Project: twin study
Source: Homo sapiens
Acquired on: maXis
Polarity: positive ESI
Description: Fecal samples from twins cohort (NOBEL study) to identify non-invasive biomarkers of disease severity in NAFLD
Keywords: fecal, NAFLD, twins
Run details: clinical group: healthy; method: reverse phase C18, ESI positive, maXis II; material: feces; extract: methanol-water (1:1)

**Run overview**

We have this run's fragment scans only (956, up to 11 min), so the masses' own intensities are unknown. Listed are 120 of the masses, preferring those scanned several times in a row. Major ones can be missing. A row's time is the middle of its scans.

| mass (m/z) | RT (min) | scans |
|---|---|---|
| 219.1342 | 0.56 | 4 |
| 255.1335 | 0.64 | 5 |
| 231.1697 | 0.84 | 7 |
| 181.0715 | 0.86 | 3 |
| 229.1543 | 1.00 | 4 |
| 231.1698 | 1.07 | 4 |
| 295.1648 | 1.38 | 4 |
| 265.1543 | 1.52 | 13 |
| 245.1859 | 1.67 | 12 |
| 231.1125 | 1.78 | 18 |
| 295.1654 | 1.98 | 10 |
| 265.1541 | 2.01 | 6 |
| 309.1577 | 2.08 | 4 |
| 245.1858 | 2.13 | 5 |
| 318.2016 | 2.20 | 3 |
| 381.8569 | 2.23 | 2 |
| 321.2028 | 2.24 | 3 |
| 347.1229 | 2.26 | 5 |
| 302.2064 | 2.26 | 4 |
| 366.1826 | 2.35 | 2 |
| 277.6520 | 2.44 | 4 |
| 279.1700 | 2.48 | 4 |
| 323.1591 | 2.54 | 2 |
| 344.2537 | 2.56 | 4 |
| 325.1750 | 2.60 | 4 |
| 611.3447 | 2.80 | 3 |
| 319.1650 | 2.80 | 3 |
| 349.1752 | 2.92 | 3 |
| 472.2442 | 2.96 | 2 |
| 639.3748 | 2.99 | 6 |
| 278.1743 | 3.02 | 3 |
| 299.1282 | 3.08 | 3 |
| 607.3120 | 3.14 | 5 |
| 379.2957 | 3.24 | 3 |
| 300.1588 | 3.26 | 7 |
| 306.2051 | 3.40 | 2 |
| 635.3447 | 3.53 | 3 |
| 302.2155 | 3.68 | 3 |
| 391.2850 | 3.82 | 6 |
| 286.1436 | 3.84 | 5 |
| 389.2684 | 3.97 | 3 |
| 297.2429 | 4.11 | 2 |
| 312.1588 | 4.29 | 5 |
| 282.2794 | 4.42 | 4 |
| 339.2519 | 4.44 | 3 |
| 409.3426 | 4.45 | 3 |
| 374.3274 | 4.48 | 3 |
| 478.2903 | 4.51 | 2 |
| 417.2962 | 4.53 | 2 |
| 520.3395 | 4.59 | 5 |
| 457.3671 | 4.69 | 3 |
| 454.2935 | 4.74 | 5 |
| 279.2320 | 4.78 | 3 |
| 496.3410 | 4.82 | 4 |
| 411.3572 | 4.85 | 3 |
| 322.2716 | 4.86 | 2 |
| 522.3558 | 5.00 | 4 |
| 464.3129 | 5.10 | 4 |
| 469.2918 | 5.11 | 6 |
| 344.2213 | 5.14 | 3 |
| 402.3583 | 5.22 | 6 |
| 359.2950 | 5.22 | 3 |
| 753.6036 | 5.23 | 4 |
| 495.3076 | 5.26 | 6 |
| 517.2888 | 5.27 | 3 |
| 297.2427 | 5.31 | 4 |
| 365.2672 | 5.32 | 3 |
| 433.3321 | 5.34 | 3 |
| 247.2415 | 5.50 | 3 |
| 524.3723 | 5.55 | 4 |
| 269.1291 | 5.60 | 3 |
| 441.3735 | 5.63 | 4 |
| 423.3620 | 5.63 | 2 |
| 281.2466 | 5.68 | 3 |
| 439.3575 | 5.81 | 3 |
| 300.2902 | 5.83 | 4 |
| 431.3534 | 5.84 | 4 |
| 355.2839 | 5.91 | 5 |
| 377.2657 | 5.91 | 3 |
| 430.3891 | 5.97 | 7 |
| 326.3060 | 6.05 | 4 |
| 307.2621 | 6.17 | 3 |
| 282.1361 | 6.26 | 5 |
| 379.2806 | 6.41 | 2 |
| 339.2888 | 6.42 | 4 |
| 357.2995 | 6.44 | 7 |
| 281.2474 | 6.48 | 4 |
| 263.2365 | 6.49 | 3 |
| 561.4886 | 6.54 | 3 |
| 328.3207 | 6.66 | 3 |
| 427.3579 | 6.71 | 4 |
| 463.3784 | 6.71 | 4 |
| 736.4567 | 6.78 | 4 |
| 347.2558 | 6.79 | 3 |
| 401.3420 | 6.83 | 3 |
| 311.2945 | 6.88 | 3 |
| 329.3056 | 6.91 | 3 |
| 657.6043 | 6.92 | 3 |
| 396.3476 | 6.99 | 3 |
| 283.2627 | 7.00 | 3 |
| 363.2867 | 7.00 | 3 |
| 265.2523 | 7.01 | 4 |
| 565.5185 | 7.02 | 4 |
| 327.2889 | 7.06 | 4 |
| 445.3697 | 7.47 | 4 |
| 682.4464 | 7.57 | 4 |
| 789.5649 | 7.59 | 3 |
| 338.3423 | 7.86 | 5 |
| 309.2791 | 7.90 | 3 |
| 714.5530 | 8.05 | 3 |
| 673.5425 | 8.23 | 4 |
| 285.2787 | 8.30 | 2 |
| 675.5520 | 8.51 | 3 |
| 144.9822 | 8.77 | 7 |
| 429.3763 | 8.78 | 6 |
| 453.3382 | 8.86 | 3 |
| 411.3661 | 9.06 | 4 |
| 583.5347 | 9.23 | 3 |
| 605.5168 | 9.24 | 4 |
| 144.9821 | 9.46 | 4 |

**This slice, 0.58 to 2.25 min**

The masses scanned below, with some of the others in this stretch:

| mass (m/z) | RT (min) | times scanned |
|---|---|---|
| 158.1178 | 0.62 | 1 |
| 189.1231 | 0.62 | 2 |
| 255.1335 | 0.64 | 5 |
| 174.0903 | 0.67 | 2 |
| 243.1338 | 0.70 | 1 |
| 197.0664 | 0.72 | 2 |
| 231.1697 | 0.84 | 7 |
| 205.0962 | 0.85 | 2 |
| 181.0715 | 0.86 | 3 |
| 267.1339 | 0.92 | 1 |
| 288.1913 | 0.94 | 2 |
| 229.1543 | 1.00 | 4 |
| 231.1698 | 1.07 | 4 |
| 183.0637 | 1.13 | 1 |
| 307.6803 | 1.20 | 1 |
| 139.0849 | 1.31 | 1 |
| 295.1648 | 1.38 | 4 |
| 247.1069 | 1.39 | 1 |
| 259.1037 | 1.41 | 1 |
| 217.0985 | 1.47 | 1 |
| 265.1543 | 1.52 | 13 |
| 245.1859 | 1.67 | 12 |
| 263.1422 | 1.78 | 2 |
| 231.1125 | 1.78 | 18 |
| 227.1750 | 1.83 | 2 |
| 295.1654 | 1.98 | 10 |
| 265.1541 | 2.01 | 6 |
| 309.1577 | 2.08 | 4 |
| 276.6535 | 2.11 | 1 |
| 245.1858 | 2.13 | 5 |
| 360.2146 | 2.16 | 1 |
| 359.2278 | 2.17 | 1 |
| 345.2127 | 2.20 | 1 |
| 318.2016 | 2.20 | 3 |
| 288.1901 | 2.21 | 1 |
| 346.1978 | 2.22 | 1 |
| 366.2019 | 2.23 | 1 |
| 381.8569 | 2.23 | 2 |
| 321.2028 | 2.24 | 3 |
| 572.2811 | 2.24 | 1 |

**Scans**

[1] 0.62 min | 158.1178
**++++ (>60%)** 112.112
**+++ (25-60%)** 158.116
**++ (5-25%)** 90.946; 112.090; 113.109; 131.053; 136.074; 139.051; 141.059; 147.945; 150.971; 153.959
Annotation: Best ion formula, uncertain: C8H16NO2+. (p = 0.83).
Peak assignments: m/z 112.112 C7H14N+ loss of CH2O2; m/z 158.116 precursor

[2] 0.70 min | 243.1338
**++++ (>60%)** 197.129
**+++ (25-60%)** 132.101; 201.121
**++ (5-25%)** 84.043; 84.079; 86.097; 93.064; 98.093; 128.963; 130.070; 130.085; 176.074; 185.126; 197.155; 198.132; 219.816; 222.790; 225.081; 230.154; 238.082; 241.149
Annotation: Neutral losses: CH2O2 to 197.129. Low-mass fragments fit 86.097 C5H12N+, 84.043 C4H6NO+. Often a marker: 86.097 (leucine or isoleucine immonium), 84.043 (glutamate or glutamine fragment); isomers are possible.

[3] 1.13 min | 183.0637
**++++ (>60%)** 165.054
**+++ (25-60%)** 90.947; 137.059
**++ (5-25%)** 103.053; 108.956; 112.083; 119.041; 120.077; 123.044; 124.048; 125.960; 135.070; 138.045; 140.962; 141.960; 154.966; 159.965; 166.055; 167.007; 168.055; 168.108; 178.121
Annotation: Tentatively 3,5-Dihydroxyphenylpropionoic acid, O=C(O)CCc1cc(O)cc(O)c1 (C9H10O4, [M+H]+). This scan alone may not settle the call. (p = 0.56).
Peak assignments: m/z 103.053 C8H7+ loss of CH4O4; m/z 123.044 C7H7O2+ loss of C2H4O2; m/z 137.059 C8H9O2+ loss of CH2O2; m/z 165.054 C9H9O3+ loss of H2O
Possible structures for C9H10O4 [M+H]+ (probability): 3,5-Dihydroxyphenylpropionoic acid, O=C(O)CCc1cc(O)cc(O)c1 0.56; something else 0.44

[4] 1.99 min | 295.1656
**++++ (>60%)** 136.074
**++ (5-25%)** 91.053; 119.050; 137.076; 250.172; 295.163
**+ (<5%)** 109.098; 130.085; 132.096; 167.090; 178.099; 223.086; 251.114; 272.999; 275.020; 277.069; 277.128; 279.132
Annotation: Tentatively H-Tyr-Leu-OH, CC(C)CC(NC(=O)C(N)Cc1ccc(O)cc1)C(=O)O or a related isomer (C15H22N2O4, [M+H]+). (p = 0.65). Class: Carboxylic acids and derivatives. This scan alone may not settle the call.
Peak assignments: m/z 136.074 C8H10NO+; m/z 295.163 precursor

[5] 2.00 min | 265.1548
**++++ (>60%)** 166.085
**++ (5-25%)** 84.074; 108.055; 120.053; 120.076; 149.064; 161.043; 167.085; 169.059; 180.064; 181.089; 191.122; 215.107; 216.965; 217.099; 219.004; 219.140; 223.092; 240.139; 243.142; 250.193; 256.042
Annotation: Low-mass fragments fit 169.059 C7H9N2O3+. Ranked ion formulas (unconfirmed): C14H21N2O3+ 0.15.

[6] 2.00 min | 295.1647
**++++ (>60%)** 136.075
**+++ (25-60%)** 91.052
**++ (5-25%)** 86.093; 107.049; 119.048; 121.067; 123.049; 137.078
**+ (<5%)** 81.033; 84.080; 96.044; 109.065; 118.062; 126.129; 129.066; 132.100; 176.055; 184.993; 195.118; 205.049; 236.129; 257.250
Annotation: C15H23N2O4+; most likely C15H22N2O4 as [M+H]+. No structure assigned. (p = 0.89). Class: Carboxylic acids and derivatives. This scan alone may not settle the call.
Peak assignments: m/z 96.044 C5H6NO+; m/z 107.049 C7H7O+; m/z 119.048 C8H7O+; m/z 136.075 C8H10NO+

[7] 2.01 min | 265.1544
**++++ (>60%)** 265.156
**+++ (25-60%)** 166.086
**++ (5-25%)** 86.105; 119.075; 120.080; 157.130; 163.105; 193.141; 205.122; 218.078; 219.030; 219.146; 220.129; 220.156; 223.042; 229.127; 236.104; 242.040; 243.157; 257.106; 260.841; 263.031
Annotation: Low-mass fragments fit 120.080 C8H10N+. Often a marker: 120.080 (phenylalanine immonium); isomers are possible. Ranked ion formulas (unconfirmed): C14H21N2O3+ 0.21.

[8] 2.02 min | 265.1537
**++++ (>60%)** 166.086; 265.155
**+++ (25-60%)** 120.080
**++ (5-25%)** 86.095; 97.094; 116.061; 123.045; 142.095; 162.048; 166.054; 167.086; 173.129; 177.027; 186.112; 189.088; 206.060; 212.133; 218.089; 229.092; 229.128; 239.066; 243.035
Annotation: Best ion formula, uncertain: C14H21N2O3+. (p = 0.64).
Peak assignments: m/z 86.095 C5H12N+; m/z 120.080 C8H10N+; m/z 166.086 C9H12NO2+ loss of C5H9NO; m/z 167.086 C13H11+; m/z 186.112 C9H16NO3+ loss of C5H5N; m/z 265.155 precursor
Possible structures for C14H20N2O3 [M+H]+ (probability): 2-(5-aminopentanoylamino)-3-phenylpropanoic acid, NCCCCC(=O)NC(Cc1ccccc1)C(=O)O 0.29; 2-(butan-2-ylcarbamoylamino)-3-phenylpropanoic acid, CCC(C)NC(=O)NC(Cc1ccccc1)C(=O)O 0.04; something else 0.67

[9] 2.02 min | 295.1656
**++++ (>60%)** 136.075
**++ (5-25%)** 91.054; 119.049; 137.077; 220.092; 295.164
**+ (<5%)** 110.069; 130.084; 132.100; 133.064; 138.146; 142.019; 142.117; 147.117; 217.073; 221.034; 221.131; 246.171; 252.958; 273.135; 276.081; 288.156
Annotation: C15H23N2O4+; most likely C15H22N2O4 as [M+H]+. No structure assigned. This scan alone may not settle the call. (p = 0.89).
Peak assignments: m/z 91.054 C7H7+; m/z 119.049 C8H7O+; m/z 136.075 C8H10NO+; m/z 295.164 precursor

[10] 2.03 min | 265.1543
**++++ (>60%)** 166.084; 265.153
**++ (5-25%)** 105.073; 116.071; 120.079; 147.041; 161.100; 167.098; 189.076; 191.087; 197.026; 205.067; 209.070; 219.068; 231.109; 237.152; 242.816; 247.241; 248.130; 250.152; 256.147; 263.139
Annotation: Best ion formula, uncertain: C14H21N2O3+.

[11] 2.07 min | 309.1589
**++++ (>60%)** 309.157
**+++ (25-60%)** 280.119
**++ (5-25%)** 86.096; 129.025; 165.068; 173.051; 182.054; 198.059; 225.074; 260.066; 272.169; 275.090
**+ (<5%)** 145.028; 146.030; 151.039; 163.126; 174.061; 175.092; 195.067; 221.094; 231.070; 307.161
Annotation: Best ion formula, uncertain: C19H21N2O2+.

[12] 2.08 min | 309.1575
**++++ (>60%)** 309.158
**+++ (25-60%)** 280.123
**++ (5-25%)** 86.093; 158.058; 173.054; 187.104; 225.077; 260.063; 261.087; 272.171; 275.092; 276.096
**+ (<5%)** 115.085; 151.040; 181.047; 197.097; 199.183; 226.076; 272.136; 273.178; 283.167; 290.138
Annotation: Not annotated.

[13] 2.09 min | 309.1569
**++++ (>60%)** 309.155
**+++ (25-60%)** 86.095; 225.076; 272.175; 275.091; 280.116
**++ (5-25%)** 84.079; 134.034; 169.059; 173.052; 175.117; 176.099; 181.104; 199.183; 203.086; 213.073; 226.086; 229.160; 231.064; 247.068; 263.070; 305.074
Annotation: Low-mass fragments fit 86.095 C5H12N+. Often a marker: 86.095 (leucine or isoleucine immonium); isomers are possible.

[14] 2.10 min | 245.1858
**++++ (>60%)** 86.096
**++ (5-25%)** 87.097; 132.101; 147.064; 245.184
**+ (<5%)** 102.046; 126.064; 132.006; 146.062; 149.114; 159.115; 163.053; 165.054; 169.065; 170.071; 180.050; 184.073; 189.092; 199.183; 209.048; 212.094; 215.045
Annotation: C12H25N2O3+; most likely C12H24N2O3 as [M+H]+. No structure assigned. (p = 0.90). Class: Carboxylic acids and derivatives. This scan alone may not settle the call.
Peak assignments: m/z 86.096 C5H12N+; m/z 132.101 C6H14NO2+; m/z 245.184 precursor
Possible structures for C12H24N2O3 [M+H]+ (probability): Leucylleucine, CC(C)CC(N)C(=O)NC(CC(C)C)C(=O)O 0.25; H-Leu-Ile-OH, CCC(C)C(NC(=O)C(N)CC(C)C)C(=O)O 0.11; Isoleucylisoleucine, CCC(C)C(N)C(=O)NC(C(=O)O)C(C)CC 0.05; H-Ile-Leu-OH, CCC(C)C(N)C(=O)NC(CC(C)C)C(=O)O 0.04; something else 0.55

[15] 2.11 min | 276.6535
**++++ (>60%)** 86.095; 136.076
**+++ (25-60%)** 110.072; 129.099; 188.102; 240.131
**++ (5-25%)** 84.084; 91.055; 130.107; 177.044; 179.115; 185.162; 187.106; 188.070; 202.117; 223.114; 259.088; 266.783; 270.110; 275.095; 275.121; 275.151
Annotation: Not annotated.

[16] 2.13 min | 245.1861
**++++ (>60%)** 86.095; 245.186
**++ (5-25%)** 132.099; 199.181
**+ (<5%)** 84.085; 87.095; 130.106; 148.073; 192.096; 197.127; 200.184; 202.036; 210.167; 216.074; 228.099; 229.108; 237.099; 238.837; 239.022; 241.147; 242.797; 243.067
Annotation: C12H25N2O3+; most likely C12H24N2O3 as [M+H]+. No structure assigned. (p = 0.85). Class: Carboxylic acids and derivatives. This scan alone may not settle the call.
Peak assignments: m/z 86.095 C5H12N+; m/z 245.186 precursor
Possible structures for C12H24N2O3 [M+H]+ (probability): H-Leu-Ile-OH, CCC(C)C(NC(=O)C(N)CC(C)C)C(=O)O 0.08; Leucylleucine, CC(C)CC(N)C(=O)NC(CC(C)C)C(=O)O 0.07; H-Ile-Leu-OH, CCC(C)C(N)C(=O)NC(CC(C)C)C(=O)O 0.04; something else 0.81

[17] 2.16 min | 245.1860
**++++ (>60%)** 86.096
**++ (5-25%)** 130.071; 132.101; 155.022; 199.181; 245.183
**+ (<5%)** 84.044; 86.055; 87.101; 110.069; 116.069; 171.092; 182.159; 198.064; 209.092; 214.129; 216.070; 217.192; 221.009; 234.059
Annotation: C12H25N2O3+; most likely C12H24N2O3 as [M+H]+. No structure assigned. (p = 0.86). Class: Carboxylic acids and derivatives. This scan alone may not settle the call.
Peak assignments: m/z 84.044 C4H6NO+; m/z 86.096 C5H12N+; m/z 132.101 C6H14NO2+; m/z 199.181 C11H23N2O+ loss of CH2O2; m/z 245.183 precursor
Possible structures for C12H24N2O3 [M+H]+ (probability): Leucylleucine, CC(C)CC(N)C(=O)NC(CC(C)C)C(=O)O 0.24; H-Leu-Ile-OH, CCC(C)C(NC(=O)C(N)CC(C)C)C(=O)O 0.12; H-Ile-Leu-OH, CCC(C)C(N)C(=O)NC(CC(C)C)C(=O)O 0.06; Isoleucylisoleucine, CCC(C)C(N)C(=O)NC(C(=O)O)C(C)CC 0.04; something else 0.54

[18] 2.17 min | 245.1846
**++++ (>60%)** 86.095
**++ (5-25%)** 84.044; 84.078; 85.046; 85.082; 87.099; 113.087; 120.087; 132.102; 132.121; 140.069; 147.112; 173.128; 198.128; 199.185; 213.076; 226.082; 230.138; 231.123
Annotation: Composition C12H25N2O3+; not identified further. This scan alone may not settle the call.

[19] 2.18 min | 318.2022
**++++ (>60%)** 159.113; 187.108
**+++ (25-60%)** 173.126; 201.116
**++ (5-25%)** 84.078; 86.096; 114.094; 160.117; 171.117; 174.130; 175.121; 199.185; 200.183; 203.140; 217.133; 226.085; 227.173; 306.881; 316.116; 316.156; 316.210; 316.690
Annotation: C14H28N3O5+; most likely C14H27N3O5 as [M+H]+. No structure assigned. This scan alone may not settle the call. (p = 0.71).
Peak assignments: m/z 86.096 C5H12N+; m/z 159.113 C7H15N2O2+; m/z 175.121 C11H15N2+; m/z 187.108 C8H15N2O3+; m/z 203.140 C12H17N3+•; m/z 217.133 C13H17N2O+
Possible structures for C14H27N3O5 [M+H]+ (probability): Ser-Ile-Val, CCC(C)C(NC(=O)C(N)CO)C(=O)NC(C(=O)O)C(C)C 0.14; Ser-Leu-Val, CC(C)CC(NC(=O)C(N)CO)C(=O)NC(C(=O)O)C(C)C 0.09; Ser-Val-Ile, CCC(C)C(NC(=O)C(NC(=O)C(N)CO)C(C)C)C(=O)O 0.07; Leu-Ser-Val, CC(C)CC(N)C(=O)NC(CO)C(=O)NC(C(=O)O)C(C)C 0.06; Ile-Ser-Val, CCC(C)C(N)C(=O)NC(CO)C(=O)NC(C(=O)O)C(C)C 0.03; something else 0.61

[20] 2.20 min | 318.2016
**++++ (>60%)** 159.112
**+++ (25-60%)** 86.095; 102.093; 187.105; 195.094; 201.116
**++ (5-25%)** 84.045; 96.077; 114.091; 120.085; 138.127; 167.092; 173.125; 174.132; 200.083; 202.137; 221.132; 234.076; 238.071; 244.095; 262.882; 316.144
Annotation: Best ion formula, uncertain: C14H28N3O5+.

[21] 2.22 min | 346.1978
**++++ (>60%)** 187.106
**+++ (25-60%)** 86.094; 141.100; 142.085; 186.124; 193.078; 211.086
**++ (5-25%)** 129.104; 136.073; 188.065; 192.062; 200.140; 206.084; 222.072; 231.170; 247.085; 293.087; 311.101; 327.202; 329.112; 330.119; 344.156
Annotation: Composition C15H28N3O6+; not identified further. This scan alone may not settle the call. Much of the strong signal is not assigned to this ion.

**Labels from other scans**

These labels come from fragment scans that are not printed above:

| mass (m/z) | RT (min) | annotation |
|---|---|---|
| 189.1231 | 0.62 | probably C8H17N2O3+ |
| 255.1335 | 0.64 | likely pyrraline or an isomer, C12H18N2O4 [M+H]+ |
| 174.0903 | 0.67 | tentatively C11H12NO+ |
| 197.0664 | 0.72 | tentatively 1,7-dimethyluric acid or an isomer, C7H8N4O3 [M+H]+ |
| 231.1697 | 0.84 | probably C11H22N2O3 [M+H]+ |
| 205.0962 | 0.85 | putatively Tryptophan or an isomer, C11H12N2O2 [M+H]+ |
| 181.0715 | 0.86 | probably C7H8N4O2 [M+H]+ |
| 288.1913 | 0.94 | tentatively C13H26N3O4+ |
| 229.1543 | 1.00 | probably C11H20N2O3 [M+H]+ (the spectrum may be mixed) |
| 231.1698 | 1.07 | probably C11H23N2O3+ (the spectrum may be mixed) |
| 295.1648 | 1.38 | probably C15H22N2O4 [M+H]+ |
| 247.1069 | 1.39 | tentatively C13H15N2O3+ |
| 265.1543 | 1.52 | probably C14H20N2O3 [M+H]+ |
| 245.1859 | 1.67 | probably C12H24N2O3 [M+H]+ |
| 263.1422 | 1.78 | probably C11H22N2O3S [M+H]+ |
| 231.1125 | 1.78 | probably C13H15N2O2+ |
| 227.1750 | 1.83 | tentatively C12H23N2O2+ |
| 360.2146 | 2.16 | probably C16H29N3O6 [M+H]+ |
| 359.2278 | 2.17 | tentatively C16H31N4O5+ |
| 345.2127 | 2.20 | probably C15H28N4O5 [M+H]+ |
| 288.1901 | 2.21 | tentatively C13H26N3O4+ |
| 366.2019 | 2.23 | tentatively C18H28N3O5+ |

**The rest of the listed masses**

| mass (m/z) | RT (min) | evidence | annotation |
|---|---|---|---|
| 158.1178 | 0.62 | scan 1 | tentatively C8H16NO2+ |
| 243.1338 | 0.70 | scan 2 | not assigned |
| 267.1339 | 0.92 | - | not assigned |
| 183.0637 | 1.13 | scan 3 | tentatively 3,5-Dihydroxyphenylpropionoic acid, C9H10O4 [M+H]+ |
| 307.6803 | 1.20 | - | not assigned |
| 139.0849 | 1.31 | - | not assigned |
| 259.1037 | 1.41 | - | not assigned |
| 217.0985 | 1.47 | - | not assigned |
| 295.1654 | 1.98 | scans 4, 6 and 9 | tentatively H-Tyr-Leu-OH or an isomer, C15H22N2O4 [M+H]+ |
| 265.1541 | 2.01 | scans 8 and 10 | tentatively C14H21N2O3+ |
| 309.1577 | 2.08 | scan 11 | tentatively C19H21N2O2+ |
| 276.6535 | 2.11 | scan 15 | not assigned |
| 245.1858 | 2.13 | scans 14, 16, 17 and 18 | probably C12H24N2O3 [M+H]+ |
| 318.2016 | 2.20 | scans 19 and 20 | probably C14H27N3O5 [M+H]+ |
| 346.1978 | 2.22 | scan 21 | probably C15H28N3O6+ (the spectrum may be mixed) |
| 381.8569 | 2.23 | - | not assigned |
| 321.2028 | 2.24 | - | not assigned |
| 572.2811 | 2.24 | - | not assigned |